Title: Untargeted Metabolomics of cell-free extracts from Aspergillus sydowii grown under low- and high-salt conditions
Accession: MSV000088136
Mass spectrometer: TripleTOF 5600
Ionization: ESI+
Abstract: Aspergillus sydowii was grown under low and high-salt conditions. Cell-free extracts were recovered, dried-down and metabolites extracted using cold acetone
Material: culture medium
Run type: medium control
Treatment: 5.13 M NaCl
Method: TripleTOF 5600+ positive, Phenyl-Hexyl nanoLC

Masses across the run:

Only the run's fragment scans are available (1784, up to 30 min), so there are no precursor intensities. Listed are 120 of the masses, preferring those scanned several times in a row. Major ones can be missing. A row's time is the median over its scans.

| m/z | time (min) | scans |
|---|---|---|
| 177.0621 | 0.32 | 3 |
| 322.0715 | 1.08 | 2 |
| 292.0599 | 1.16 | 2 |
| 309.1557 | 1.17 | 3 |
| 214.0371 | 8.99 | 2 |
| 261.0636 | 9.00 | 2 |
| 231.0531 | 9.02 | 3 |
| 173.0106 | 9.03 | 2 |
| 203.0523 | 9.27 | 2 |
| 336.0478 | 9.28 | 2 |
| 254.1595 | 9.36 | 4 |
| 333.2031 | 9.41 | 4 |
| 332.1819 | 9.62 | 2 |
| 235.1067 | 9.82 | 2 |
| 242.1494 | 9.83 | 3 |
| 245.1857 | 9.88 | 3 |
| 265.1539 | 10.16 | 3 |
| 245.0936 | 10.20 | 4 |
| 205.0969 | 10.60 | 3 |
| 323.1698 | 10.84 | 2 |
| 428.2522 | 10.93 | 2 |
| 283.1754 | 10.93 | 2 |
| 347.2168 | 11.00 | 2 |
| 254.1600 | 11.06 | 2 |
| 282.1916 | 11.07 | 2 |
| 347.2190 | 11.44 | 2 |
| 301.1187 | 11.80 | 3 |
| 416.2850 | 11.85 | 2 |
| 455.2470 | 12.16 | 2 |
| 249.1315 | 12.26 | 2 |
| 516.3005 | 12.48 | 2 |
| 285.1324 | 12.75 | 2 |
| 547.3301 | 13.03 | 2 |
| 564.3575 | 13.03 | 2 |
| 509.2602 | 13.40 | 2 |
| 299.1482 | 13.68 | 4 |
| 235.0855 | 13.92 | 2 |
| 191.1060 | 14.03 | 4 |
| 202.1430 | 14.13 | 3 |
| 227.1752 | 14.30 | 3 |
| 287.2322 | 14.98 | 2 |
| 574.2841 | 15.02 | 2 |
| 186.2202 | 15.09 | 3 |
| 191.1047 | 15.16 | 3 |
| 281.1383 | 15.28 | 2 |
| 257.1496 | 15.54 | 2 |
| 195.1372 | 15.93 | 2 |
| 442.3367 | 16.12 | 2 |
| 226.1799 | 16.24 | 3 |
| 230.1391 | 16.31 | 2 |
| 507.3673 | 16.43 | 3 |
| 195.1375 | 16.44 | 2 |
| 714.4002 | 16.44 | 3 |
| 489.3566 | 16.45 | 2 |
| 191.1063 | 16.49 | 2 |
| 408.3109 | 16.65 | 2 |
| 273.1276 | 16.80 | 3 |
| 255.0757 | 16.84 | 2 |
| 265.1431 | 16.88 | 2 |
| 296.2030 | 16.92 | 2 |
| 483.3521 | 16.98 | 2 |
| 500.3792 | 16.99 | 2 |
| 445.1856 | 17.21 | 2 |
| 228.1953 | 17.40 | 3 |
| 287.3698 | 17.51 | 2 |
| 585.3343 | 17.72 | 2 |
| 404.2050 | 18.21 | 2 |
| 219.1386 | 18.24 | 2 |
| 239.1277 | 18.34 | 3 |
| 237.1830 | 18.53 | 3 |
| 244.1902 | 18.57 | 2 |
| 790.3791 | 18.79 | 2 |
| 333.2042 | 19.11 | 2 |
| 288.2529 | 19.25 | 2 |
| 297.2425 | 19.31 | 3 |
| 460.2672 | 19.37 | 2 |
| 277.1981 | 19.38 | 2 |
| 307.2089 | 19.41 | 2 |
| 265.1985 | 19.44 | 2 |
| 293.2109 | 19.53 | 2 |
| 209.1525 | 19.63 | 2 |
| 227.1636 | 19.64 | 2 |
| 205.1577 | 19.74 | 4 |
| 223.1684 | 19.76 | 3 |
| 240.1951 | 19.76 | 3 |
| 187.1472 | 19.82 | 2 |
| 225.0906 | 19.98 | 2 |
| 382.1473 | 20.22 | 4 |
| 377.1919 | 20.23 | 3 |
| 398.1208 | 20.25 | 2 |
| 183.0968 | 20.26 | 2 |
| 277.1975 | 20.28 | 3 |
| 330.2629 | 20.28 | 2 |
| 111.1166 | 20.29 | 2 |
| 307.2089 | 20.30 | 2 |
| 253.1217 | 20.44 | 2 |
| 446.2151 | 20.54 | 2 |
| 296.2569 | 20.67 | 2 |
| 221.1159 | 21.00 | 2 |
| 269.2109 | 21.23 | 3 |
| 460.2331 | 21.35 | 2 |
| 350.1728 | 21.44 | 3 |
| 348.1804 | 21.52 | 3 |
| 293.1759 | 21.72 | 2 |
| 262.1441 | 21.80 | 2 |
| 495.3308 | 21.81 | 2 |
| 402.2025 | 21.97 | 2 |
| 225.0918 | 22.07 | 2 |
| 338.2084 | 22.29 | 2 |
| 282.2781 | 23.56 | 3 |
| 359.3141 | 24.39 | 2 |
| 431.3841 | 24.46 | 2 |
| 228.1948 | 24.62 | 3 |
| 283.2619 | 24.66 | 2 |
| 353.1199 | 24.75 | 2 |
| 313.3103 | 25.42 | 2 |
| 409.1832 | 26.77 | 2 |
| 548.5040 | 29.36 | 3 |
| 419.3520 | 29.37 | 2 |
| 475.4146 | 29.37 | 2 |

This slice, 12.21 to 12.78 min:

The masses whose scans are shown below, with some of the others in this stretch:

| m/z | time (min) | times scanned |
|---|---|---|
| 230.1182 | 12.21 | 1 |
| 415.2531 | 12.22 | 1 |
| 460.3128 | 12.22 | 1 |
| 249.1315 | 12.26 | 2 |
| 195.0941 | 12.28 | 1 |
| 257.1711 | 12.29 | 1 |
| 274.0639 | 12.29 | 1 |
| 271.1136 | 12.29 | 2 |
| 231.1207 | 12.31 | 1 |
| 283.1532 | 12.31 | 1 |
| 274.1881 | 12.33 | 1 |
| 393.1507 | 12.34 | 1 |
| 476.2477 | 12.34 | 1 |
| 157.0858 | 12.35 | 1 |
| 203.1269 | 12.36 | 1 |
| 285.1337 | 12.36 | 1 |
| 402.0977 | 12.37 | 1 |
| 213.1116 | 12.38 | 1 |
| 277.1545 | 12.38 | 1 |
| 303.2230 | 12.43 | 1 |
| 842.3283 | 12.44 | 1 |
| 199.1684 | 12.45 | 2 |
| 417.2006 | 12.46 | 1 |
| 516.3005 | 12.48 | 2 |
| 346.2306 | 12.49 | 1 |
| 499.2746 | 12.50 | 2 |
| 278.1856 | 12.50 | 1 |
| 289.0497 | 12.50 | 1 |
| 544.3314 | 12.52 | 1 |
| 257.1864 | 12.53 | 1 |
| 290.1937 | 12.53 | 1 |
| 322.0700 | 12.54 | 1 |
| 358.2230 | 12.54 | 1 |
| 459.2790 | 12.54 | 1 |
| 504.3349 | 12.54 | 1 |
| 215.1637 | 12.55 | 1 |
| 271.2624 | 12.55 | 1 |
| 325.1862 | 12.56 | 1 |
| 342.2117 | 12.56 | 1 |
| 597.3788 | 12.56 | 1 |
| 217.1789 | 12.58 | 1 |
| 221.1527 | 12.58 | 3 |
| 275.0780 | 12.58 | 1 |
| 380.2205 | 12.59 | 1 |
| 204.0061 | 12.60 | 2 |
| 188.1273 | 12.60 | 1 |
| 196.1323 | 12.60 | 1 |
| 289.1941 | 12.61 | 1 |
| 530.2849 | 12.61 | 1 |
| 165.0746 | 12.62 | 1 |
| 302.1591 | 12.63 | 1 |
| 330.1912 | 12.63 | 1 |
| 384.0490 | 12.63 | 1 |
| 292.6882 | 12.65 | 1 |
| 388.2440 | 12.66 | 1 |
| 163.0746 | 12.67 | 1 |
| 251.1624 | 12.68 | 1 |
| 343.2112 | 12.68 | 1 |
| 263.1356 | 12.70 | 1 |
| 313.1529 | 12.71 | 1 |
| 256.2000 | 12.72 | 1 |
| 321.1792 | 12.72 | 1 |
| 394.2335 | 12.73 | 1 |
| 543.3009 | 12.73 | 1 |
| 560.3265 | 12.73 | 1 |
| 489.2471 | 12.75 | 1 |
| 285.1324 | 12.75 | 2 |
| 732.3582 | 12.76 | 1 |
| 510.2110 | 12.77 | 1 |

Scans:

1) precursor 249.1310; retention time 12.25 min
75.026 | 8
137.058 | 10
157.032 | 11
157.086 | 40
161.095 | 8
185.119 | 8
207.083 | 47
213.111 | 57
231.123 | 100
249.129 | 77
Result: Losses from the precursor: 2 H2O to 213.111, C3H6 to 207.083. Formula: undetermined. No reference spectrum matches.

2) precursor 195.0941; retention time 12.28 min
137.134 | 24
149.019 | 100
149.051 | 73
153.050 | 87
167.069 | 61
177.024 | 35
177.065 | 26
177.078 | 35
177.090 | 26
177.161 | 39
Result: Losses from the precursor: C2H6O to 149.051. Formula: undetermined. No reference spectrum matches.

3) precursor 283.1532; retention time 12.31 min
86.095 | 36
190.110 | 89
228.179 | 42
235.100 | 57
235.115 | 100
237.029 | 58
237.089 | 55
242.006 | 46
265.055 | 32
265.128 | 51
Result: Fragments with one fitting formula: 86.095 C5H12N+. Formula: undetermined. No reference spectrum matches.

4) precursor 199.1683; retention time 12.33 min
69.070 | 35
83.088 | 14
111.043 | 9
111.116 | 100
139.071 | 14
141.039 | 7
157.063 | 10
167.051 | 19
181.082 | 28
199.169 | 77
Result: C12H23O2+; most likely C12H22O2 as [M+H]+. No structure assigned. A better scan would help confirm this. Confidence 0.85.
Ranked candidates: 1-Octen-3-yl butyrate, C=CC(CCCCC)OC(=O)CCC as [M+H]+ 4%; CC(C)C(=O)OCC(C)(C)C(O)C(C)C as [M+H-H2O]+ 3%; 6-methylhept-5-en-2-yl 2-methylpropanoate, CC(C)=CCCC(C)OC(=O)C(C)C as [M+H]+ 3%; none of these 90%
Assigned peaks: 69.070 C5H9+; 111.116 C8H15+ loss of C4H8O2; 199.169 C12H23O2+ (precursor)

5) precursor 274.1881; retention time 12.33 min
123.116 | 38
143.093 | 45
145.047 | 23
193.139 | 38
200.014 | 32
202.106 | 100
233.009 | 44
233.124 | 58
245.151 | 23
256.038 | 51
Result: Formula: undetermined. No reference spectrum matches.

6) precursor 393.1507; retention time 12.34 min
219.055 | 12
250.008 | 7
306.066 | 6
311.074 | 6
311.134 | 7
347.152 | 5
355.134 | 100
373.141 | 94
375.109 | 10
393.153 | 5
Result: Formula: undetermined. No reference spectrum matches.

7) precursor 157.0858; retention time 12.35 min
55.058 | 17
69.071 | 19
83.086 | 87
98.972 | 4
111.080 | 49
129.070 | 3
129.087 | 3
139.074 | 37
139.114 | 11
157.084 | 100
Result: The ion is C8H13O3+. Confidence 1.00.
Assigned peaks: 69.071 C5H9+ loss of C3H4O3; 83.086 C6H11+ loss of C2H2O3; 111.080 C7H11O+ loss of CH2O2; 139.074 C8H11O2+ loss of H2O; 157.084 C8H13O3+ (precursor)

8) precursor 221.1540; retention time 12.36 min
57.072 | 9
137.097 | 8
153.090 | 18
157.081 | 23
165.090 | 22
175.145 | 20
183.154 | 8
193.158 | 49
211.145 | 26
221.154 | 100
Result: The ion is C14H21O2+. A better scan would help confirm this.

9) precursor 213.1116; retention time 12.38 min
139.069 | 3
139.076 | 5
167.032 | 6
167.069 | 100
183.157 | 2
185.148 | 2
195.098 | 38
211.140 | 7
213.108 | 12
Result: Tentative composition C11H17O4+. A better scan would help confirm this. Confidence 0.85.
Ranked candidates for C11H16O4 [M+H]+: CCOC(=O)C1=C(C)OC(CC(C)=O)C1 5%; 4-(3-hydroxypropyl)-2,5-dimethoxyphenol, COc1cc(CCCO)c(OC)cc1O 4%; 4-(3-hydroxypropyl)-2,3-dimethoxyphenol, COc1c(O)ccc(CCCO)c1OC 3%; 2-(ethoxymethoxy)-1,3-dimethoxybenzene, CCOCOc1c(OC)cccc1OC 3%; none of these 85%
Assigned peaks: 139.076 C8H11O2+ loss of C3H6O2; 167.069 C9H11O3+ loss of C2H6O

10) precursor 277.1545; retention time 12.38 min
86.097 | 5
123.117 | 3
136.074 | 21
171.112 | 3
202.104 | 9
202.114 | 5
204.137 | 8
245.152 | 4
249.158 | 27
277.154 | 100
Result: [M+H]+ of C15H20N2O3; a weak lead is Cyclo(Tyr-Leu), CC(C)CC1NC(=O)C(Cc2ccc(O)cc2)NC1=O or something close to it. Confidence 0.57.
Ranked candidates for C15H20N2O3 [M+H]+: Cyclo(Tyr-Leu), CC(C)CC1NC(=O)C(Cc2ccc(O)cc2)NC1=O 19%; CCC(C)C1NC(=O)C(Cc2ccc(O)cc2)NC1=O 14%; none of these 67%
Assigned peaks: 86.097 C5H12N+; 123.117 C9H15+; 171.112 C8H15N2O2+; 204.137 C13H18NO+ loss of C2H3NO2; 249.158 C14H21N2O2+ loss of CO; 277.154 C15H21N2O3+ (precursor)

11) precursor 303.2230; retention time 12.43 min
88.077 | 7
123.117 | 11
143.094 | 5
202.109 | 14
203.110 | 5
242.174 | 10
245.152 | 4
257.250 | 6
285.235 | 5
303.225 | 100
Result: Fragments with one fitting formula: 88.077 C4H10NO+. Formula: undetermined. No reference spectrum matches.

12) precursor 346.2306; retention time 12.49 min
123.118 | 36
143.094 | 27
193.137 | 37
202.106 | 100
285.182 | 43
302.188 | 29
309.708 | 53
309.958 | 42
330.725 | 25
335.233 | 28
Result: Fragments with one fitting formula: 123.118 C9H15+. Formula: undetermined. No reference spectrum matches.

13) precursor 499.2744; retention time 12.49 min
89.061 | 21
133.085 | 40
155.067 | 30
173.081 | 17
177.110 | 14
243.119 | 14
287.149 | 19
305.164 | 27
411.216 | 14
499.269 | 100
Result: Fragments with one fitting formula: 89.061 C4H9O2+. Formula: undetermined. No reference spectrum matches.

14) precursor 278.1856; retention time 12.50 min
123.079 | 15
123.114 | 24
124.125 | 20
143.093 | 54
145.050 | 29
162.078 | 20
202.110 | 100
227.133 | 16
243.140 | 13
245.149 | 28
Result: Tentative formulas, best first: C15H24N3O2+, score 0.19. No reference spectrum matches.

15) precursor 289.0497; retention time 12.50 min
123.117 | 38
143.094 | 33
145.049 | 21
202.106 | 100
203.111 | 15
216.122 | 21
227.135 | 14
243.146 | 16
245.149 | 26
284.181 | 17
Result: Formula: undetermined. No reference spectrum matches.

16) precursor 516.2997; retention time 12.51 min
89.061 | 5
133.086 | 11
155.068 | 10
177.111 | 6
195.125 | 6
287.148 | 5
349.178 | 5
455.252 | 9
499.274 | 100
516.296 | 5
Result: Tentatively OCCOCCOCCOCCOC1COC2C(OCCOCCOCCOCCO)COC12 (C22H42O12, [M+NH4]+). Confidence 0.56.
Ranked candidates for C22H42O12 [M+NH4]+: OCCOCCOCCOCCOC1COC2C(OCCOCCOCCOCCO)COC12 56%; O=C(CCCCC(=O)OCCOCCOCCOCCO)OCCOCCOCCOCCO 7%; none of these 37%
Assigned peaks: 89.061 C4H9O2+; 133.086 C6H13O3+; 177.111 C8H17O4+; 455.252 C20H39O11+ loss of C2H7NO; 499.274 C22H43O12+ loss of NH3; 516.296 C22H46NO12+ (precursor)

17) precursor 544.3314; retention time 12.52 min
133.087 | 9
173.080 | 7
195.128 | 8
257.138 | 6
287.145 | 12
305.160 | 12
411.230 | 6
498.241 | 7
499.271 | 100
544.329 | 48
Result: Tentative composition C24H50NO12+. Another ion of the same compound would help confirm this. Confidence 0.54.
Assigned peaks: 133.087 C6H13O3+; 173.080 C8H13O4+; 257.138 C13H21O5+; 287.145 C21H19O+; 499.271 C22H43O12+ loss of C2H7N; 544.329 C24H50NO12+ (precursor)

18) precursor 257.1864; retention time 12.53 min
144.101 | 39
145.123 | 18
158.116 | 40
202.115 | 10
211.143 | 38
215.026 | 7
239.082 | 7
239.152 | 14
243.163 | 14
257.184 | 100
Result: Losses from the precursor: C2H6O to 211.143. Formula: undetermined. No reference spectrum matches.

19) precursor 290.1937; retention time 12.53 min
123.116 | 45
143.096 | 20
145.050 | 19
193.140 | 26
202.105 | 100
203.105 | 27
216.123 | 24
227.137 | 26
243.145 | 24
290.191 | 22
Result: Tentative formulas, best first: C14H28NO5+, score 0.24. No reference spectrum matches.

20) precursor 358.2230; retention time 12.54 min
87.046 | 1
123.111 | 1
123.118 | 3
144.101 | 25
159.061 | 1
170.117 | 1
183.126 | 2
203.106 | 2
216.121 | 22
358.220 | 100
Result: Fragments with one fitting formula: 123.118 C9H15+. Tentative formulas, best first: C18H32NO6+, score 0.42. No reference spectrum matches.

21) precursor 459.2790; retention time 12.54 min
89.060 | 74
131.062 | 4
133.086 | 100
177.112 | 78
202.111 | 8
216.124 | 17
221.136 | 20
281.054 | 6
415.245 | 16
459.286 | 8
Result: [M+H]+ of C20H42O11, probably decaethylene glycol, OCCOCCOCCOCCOCCOCCOCCOCCOCCOCCO. Confidence 0.87. Class: Organooxygen compounds.
Ranked candidates for C20H42O11 [M+H]+: decaethylene glycol, OCCOCCOCCOCCOCCOCCOCCOCCOCCOCCO 87%; none of these 13%
Assigned peaks: 89.060 C4H9O2+ from *CCOCCO; 133.086 C6H13O3+ from *CCOCCOCCO; 177.112 C8H17O4+ from *CCOCCOCCOCCO; 221.136 C10H21O5+ from *CCOCCOCCOCCOCCO

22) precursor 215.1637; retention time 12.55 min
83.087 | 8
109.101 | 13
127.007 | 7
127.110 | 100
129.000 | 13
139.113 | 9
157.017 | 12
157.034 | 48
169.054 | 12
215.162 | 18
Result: C12H23O3+; most likely C12H22O3 as [M+H]+. No structure assigned. Confidence 0.71.
Ranked candidates for C12H22O3 [M+H]+: 1-(4,5-dimethyloxolan-2-yl)ethyl 2-methylpropanoate, CC(C)C(=O)OC(C)C1CC(C)C(C)O1 21%; (3-methyloxiran-2-yl)methyl octanoate, CCCCCCCC(=O)OCC1OC1C 5%; 3-oxobutan-2-yl 5,5-dimethylhexanoate, CC(=O)C(C)OC(=O)CCCC(C)(C)C 5%; none of these 69%
Assigned peaks: 109.101 C8H13+; 127.110 C8H15O+ loss of C4H8O2; 139.113 C9H15O+ loss of C3H8O2; 215.162 C12H23O3+ (precursor)

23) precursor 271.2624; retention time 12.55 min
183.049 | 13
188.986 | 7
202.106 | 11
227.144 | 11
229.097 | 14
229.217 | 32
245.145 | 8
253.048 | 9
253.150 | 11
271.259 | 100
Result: Losses from the precursor: C3H6 to 229.217. Formula: undetermined. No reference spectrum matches.

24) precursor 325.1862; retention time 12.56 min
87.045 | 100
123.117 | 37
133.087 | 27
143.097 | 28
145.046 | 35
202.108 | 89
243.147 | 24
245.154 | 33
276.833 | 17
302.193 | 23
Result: Fragments with one fitting formula: 87.045 C4H7O2+. Formula: undetermined. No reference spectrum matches.

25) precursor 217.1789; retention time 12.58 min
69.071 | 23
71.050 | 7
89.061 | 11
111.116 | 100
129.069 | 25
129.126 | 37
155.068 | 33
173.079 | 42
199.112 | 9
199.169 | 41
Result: C12H25O3+; most likely C12H24O3 as [M+H]+. No structure assigned. Confidence 0.94.
Ranked candidates for C12H24O3 [M+H]+: CC(C)C(=O)OCC(C)(C)C(O)C(C)C 20%; 3-hydroxy-2,4,4-trimethylpentyl 2-methylpropanoate, CC(C)C(=O)OCC(C)C(O)C(C)(C)C 3%; Propanoic acid, 2-methyl-, 2-ethyl-3-hydroxyhexyl ester, CCCC(O)C(CC)COC(=O)C(C)C 3%; none of these 74%
Assigned peaks: 71.050 C4H7O+; 111.116 C8H15+; 129.126 C8H17O+ loss of C4H8O2; 199.169 C12H23O2+ loss of H2O

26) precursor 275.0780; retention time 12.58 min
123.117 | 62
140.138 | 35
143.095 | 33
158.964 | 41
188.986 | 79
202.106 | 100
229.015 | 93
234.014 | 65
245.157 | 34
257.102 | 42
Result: Fragments with one fitting formula: 123.117 C9H15+. Formula: undetermined. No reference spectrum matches.

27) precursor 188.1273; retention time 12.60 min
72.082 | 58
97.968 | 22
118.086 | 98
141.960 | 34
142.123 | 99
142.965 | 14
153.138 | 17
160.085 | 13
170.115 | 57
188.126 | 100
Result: C9H18NO3+; most likely C9H17NO3 as [M+H]+. No structure assigned. Confidence 0.92. Class: Carboxylic acids and derivatives. A better scan would help confirm this.
Assigned peaks: 72.082 C4H10N+; 118.086 C5H12NO2+ loss of C4H6O; 142.123 C8H16NO+ loss of CH2O2; 188.126 C9H18NO3+ (precursor)

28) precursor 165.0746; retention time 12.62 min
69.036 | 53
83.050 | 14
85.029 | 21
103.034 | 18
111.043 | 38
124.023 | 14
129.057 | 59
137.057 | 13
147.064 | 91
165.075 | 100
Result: Precursor ion composition C6H13O5+; no structure assigned.
Assigned peaks: 83.050 C5H7O+; 85.029 C4H5O2+; 111.043 C6H7O2+ loss of 3 H2O; 147.064 C6H11O4+ loss of H2O; 165.075 C6H13O5+ (precursor)

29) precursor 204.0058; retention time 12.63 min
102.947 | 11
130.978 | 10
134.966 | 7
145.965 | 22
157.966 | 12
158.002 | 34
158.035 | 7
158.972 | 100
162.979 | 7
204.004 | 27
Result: Reads as inorganic or metal-containing ion. Confidence 0.80.

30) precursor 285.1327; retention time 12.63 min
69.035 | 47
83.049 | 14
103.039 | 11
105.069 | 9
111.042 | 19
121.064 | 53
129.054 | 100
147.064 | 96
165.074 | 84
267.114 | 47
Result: C14H21O6+; most likely C14H20O6 as [M+H]+. No structure assigned. Confidence 0.99.
Assigned peaks: 69.035 C4H5O+; 83.049 C5H7O+; 103.039 C4H7O3+; 105.069 C8H9+; 111.042 C6H7O2+; 121.064 C8H9O+; 129.054 C6H9O3+; 147.064 C6H11O4+; 165.074 C6H13O5+

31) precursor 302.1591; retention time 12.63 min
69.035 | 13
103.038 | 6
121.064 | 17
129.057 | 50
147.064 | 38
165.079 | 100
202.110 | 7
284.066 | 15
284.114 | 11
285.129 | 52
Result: The ion is C14H24NO6+. Confidence 0.98.
Assigned peaks: 69.035 C4H5O+; 103.038 C4H7O3+; 121.064 C8H9O+; 147.064 C6H11O4+

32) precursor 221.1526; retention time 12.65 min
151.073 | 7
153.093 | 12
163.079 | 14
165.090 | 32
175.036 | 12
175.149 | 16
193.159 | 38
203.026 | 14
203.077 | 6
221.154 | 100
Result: The ion is C14H21O2+. Confidence 0.94.
Assigned peaks: 165.090 C10H13O2+ loss of C4H8; 175.149 C13H19+ loss of CH2O2; 193.159 C13H21O+ loss of CO; 221.154 C14H21O2+ (precursor)

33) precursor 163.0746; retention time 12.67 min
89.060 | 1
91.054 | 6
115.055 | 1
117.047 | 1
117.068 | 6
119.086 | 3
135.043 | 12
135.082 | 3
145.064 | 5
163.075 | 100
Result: The ion is C10H11O2+. Confidence 1.00.
Assigned peaks: 91.054 C7H7+ loss of C3H4O2; 115.055 C9H7+ loss of CH4O2; 119.086 C9H11+ loss of CO2; 135.043 C8H7O2+ loss of C2H4; 145.064 C10H9O+ loss of H2O; 163.075 C10H11O2+ (precursor)

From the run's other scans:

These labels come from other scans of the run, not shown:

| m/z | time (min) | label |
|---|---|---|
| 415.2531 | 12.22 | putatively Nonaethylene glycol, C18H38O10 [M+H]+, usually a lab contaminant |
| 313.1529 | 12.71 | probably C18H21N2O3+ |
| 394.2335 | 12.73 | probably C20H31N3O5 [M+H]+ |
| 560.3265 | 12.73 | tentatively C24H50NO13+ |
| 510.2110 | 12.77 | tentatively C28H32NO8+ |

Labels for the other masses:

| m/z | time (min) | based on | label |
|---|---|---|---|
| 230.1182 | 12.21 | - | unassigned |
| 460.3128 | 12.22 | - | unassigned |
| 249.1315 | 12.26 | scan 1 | unassigned |
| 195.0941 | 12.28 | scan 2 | unassigned |
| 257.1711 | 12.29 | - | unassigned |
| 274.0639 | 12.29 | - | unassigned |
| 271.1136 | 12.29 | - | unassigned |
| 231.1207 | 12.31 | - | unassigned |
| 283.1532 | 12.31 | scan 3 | unassigned |
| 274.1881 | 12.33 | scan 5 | unassigned |
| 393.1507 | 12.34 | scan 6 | unassigned |
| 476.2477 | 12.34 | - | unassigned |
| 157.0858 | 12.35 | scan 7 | C8H13O3+ |
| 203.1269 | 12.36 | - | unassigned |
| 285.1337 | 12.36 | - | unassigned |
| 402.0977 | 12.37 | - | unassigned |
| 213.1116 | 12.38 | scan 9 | tentatively C11H17O4+ |
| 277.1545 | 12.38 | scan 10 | tentatively Cyclo(Tyr-Leu) or an isomer, C15H20N2O3 [M+H]+ |
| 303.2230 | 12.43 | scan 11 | unassigned |
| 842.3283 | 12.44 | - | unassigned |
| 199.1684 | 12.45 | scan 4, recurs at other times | probably C12H22O2 [M+H]+ (perhaps background, or a peak's tail) |
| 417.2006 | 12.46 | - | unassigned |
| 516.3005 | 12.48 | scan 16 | tentatively OCCOCCOCCOCCOC1COC2C(OCCOCCOCCOCCO)COC12, C22H42O12 [M+NH4]+, usually a lab contaminant |
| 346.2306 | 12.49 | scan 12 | unassigned |
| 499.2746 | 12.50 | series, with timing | probably [M+H]+ of the molecule that gives 516.3005 (tentatively OCCOCCOCCOCCOC1COC2C(OCCOCCOCCOCCO)COC12), usually a lab contaminant |
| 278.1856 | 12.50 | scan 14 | unassigned |
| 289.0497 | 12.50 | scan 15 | unassigned |
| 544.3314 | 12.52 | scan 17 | tentatively C24H50NO12+ |
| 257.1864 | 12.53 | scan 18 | unassigned |
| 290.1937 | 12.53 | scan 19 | unassigned |
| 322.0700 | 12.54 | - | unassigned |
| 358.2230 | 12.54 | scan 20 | unassigned |
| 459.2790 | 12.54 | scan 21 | likely decaethylene glycol, C20H42O11 [M+H]+, usually a lab contaminant |
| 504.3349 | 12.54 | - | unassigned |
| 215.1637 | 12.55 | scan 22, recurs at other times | probably C12H22O3 [M+H]+ (perhaps background, or a peak's tail) |
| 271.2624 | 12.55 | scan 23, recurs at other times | unassigned (perhaps background, or a peak's tail) |
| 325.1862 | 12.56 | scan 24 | unassigned |
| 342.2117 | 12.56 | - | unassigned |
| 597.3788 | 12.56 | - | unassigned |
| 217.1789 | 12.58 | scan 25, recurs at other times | probably C12H24O3 [M+H]+ (perhaps background, or a peak's tail) |
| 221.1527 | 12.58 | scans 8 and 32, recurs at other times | probably C14H21O2+ (perhaps background, or a peak's tail) |
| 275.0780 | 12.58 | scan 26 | unassigned |
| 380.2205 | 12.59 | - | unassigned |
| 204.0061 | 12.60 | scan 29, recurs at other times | probably an inorganic or metal-containing ion (perhaps background, or a peak's tail) |
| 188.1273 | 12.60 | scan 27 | probably C9H17NO3 [M+H]+ |
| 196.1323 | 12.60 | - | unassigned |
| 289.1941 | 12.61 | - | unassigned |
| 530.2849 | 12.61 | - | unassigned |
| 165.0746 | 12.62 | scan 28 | C6H13O5+ |
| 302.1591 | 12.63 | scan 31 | C14H24NO6+ |
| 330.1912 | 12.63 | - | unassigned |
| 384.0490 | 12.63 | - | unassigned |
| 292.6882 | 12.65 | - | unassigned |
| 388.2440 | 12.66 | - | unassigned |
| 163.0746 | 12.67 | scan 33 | C10H11O2+ |
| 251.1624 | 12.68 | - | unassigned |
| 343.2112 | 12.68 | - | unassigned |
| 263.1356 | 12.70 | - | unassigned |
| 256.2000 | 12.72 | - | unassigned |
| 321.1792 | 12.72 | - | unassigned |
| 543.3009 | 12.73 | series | probably an ethoxylated polymer, one of a series 44.026 Da apart in neutral mass |
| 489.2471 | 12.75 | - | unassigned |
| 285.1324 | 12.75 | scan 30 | probably C14H20O6 [M+H]+ |
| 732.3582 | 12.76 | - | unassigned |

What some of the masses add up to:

- At 12.48 min, 2 masses probably come from one molecule, tentatively OCCOCCOCCOCCOC1COC2C(OCCOCCOCCOCCO)COC12 (C22H42O12), usually a lab contaminant: 516.3005 [M+NH4]+ and 499.2746 [M+H]+.